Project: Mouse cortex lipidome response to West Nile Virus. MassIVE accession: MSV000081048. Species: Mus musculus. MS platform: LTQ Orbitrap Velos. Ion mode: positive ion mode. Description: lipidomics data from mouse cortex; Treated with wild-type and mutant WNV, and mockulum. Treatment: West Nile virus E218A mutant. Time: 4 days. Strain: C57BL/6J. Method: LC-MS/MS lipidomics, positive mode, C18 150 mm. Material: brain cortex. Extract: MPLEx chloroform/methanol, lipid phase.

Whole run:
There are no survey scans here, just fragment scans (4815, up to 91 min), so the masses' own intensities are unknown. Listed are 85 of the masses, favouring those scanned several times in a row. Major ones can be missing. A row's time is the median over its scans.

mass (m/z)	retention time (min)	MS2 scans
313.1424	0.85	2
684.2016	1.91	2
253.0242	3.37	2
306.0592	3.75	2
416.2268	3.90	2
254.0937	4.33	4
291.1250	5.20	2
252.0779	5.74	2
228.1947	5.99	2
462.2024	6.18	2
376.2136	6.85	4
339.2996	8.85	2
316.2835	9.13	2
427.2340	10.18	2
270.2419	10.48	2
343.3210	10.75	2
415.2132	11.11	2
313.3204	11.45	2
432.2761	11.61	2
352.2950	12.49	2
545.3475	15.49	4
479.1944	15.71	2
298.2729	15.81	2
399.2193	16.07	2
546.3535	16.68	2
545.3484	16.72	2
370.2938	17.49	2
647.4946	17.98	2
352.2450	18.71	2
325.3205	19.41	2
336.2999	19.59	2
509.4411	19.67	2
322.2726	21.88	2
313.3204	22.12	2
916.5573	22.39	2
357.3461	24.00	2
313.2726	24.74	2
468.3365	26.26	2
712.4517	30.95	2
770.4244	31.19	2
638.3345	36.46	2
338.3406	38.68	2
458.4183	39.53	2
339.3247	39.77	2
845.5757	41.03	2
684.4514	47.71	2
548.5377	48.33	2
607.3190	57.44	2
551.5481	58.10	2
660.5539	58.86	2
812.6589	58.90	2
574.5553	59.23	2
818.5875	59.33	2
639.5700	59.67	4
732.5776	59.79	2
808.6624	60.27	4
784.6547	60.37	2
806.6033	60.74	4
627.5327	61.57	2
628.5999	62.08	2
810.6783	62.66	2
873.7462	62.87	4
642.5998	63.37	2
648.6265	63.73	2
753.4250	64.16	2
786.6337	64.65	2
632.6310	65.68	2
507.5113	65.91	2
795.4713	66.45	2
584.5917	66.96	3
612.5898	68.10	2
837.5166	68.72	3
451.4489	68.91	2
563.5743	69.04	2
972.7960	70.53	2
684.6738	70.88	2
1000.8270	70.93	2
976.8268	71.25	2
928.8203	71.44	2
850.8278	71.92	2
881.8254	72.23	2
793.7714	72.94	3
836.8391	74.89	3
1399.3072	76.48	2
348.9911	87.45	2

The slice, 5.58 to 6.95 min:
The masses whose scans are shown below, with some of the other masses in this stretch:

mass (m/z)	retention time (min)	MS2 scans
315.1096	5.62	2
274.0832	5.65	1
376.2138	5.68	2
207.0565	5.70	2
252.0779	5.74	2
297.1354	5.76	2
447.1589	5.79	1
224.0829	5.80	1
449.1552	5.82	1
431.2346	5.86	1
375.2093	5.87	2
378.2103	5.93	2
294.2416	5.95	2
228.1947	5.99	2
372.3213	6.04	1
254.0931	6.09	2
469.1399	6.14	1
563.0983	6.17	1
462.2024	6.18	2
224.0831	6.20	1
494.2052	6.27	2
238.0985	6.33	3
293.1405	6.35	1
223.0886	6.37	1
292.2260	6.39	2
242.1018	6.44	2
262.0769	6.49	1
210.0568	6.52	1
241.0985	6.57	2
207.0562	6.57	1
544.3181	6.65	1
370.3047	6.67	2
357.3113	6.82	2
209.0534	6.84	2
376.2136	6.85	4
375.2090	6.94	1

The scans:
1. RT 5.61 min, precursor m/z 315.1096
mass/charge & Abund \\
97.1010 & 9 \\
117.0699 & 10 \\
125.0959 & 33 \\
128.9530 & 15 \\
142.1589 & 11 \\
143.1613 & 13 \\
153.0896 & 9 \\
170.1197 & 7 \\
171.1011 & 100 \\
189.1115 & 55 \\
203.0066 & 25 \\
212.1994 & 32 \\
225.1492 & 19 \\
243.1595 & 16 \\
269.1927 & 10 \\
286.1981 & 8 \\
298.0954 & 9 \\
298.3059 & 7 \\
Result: Small ions: 125.0959 C8H13O+, 117.0699 C9H9+, 97.1010 C7H13+. No confident formula. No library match.

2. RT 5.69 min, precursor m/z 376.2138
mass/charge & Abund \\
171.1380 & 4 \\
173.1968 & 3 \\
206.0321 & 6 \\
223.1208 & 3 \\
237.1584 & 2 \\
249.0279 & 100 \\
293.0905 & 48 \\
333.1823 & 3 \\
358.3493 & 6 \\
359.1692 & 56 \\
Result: Tentative composition C21H31ClN3O+. This scan alone may not settle the call. Some main peaks are unassigned, so the spectrum may be mixed.

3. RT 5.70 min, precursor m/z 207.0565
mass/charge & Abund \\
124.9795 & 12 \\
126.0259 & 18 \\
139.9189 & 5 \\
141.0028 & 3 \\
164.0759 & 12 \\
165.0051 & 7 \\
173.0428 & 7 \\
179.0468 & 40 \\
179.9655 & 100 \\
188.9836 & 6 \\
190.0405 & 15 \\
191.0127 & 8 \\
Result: The ion is C12H12ClO+. This scan alone may not settle the call. Some main peaks are unassigned, so the spectrum may be mixed.

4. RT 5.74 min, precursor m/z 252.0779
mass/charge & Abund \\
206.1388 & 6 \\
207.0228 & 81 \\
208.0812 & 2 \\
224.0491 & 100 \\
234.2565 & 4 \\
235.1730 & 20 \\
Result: The ion is C13H15ClNO2+. This scan alone may not settle the call. Some main peaks are unassigned, so the spectrum may be mixed.

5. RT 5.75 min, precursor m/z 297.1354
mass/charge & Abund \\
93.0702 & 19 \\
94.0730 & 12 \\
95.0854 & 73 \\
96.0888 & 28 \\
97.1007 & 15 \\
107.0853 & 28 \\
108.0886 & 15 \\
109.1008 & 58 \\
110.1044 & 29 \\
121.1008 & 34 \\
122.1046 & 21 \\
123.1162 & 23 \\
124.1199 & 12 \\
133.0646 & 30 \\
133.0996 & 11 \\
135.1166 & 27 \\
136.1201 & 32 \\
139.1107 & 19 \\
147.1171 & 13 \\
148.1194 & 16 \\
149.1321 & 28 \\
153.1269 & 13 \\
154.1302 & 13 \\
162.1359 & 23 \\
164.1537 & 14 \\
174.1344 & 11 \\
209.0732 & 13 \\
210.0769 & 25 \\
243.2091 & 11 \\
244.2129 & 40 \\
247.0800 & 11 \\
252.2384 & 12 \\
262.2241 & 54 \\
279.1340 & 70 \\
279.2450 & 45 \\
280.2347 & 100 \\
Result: Small ions: 149.1321 C11H17+, 147.1171 C11H15+, 135.1166 C10H15+, 123.1162 C9H15+, 121.1008 C9H13+, 109.1008 C8H13+, 107.0853 C8H11+, 97.1007 C7H13+, 95.0854 C7H11+, 93.0702 C7H9+. No confident formula. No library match.

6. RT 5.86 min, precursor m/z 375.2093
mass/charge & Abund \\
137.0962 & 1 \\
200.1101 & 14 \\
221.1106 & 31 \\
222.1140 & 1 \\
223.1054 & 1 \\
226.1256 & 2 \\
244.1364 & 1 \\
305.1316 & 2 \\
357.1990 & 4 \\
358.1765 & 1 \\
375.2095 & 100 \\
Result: Losses from the precursor: H2O to 357.1990. Ranked ion formulas (unconfirmed): C21H31N2O2S+ 0.44. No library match.

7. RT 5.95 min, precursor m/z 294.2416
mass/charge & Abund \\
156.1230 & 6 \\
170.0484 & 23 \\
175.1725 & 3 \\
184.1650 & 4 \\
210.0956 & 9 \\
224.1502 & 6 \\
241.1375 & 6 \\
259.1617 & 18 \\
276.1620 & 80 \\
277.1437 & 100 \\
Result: The ion is C18H32NO2+. This scan alone may not settle the call. Some main peaks are unassigned, so the spectrum may be mixed.

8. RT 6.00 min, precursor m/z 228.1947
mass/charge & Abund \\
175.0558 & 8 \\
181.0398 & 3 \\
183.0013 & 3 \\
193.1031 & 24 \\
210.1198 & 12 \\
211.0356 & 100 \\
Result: The ion is C13H26NO2+. Some main peaks are unassigned, so the spectrum may be mixed.

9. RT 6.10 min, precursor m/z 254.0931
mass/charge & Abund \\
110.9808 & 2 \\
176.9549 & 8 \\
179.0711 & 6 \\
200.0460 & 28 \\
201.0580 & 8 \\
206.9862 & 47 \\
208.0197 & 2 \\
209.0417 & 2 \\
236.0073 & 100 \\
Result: The ion is C13H17ClNO2+. This scan alone may not settle the call. Some main peaks are unassigned, so the spectrum may be mixed.

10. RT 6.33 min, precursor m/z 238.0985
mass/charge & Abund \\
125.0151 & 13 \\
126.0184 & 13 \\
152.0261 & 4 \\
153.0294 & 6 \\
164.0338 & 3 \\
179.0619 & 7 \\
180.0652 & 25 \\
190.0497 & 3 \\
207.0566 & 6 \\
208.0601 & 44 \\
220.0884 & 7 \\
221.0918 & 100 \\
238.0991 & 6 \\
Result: The ion is C13H17ClNO+. Some main peaks are unassigned, so the spectrum may be mixed.

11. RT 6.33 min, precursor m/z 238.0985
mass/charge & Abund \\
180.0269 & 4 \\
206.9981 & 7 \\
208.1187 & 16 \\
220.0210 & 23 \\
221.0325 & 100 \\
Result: The ion is C13H17ClNO+. This scan alone may not settle the call. Some main peaks are unassigned, so the spectrum may be mixed.

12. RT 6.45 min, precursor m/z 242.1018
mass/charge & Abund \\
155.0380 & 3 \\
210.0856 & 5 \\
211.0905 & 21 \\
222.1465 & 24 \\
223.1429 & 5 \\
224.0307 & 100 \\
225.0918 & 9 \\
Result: Tentative composition C11H16NO5+. This scan alone may not settle the call. Some main peaks are unassigned, so the spectrum may be mixed.

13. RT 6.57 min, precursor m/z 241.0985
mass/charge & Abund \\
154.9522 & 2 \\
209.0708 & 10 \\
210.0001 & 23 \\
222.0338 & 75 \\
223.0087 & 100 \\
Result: Reads as iron adduct ion (FeC10H21N2O+). This scan alone may not settle the call. (p = 0.88)

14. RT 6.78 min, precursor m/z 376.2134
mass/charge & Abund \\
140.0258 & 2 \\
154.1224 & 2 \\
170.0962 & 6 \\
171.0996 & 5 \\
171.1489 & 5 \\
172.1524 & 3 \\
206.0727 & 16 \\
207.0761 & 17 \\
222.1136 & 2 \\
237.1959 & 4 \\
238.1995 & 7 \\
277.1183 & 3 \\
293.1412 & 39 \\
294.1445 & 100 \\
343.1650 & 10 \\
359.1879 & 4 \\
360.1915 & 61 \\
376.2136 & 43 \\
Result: Tentative composition C21H31ClN3O+. This scan alone may not settle the call. Some main peaks are unassigned, so the spectrum may be mixed.

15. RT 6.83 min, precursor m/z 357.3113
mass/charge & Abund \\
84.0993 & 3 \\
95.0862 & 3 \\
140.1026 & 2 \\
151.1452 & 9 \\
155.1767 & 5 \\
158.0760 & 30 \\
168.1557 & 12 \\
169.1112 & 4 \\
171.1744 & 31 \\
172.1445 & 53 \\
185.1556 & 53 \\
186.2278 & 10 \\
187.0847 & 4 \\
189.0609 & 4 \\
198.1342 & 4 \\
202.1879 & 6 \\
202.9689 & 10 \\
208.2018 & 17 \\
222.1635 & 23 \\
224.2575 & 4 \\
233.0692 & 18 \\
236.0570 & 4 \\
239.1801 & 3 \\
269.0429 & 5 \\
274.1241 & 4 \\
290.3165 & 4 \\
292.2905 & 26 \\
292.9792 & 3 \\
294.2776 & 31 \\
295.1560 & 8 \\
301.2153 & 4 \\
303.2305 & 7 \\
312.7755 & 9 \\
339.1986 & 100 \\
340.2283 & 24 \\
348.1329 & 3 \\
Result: Tentative composition C20H41N2O3+. This scan alone may not settle the call. Some main peaks are unassigned, so the spectrum may be mixed.

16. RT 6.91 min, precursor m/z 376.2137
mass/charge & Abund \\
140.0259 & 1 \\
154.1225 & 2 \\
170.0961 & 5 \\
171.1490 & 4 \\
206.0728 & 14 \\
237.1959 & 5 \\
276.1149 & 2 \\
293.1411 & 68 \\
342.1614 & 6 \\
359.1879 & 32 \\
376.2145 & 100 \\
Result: Likely formula C21H30ClN3O ([M+H]+, ion C21H31ClN3O+). (p = 0.78).
Annotated peaks: 376.2145: precursor; 359.1879: C21H28ClN2O+ (NH3 lost); 293.1411: C16H22ClN2O+ (C5H9N lost); 237.1959: C14H25N2O+; 206.0728: C12H13ClN+; 171.1490: C9H19N2O+; 170.0961: C12H12N+

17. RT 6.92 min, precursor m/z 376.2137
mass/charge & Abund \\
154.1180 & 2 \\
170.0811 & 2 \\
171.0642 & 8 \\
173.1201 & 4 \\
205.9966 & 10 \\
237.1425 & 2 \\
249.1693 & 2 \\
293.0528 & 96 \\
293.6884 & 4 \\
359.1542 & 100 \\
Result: Tentative composition C21H31ClN3O+. This scan alone may not settle the call. Some main peaks are unassigned, so the spectrum may be mixed.

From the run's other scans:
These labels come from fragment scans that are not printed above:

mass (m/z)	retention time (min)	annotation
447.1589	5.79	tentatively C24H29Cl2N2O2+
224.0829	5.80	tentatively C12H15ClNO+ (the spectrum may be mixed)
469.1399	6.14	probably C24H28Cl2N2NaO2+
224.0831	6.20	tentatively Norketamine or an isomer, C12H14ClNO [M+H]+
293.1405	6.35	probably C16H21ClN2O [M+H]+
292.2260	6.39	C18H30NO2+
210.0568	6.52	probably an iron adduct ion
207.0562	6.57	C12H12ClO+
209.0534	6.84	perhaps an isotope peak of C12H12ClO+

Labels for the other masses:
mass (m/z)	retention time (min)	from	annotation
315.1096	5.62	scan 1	unlabelled
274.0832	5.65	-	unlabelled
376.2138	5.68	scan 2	tentatively C21H31ClN3O+ (the spectrum may be mixed)
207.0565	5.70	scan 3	probably C12H12ClO+ (the spectrum may be mixed)
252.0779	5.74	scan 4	probably C13H15ClNO2+ (the spectrum may be mixed)
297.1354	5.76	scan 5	unlabelled
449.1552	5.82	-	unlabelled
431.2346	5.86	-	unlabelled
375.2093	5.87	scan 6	unlabelled
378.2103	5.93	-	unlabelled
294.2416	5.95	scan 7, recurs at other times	probably C18H32NO2+ (the spectrum may be mixed) (perhaps background, or a peak's tail)
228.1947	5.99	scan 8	probably C13H26NO2+ (the spectrum may be mixed)
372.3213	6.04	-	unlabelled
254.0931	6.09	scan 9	probably C13H17ClNO2+ (the spectrum may be mixed)
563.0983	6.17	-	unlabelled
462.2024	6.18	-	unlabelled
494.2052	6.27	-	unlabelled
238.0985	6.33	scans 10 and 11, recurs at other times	probably C13H17ClNO+ (the spectrum may be mixed) (perhaps background, or a peak's tail)
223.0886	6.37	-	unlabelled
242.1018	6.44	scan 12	tentatively C11H16NO5+ (the spectrum may be mixed)
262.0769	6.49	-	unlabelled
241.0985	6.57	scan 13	probably an iron adduct ion
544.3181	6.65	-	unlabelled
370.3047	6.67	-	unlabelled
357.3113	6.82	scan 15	tentatively C20H41N2O3+ (the spectrum may be mixed)
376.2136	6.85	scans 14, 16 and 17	probably C21H30ClN3O [M+H]+
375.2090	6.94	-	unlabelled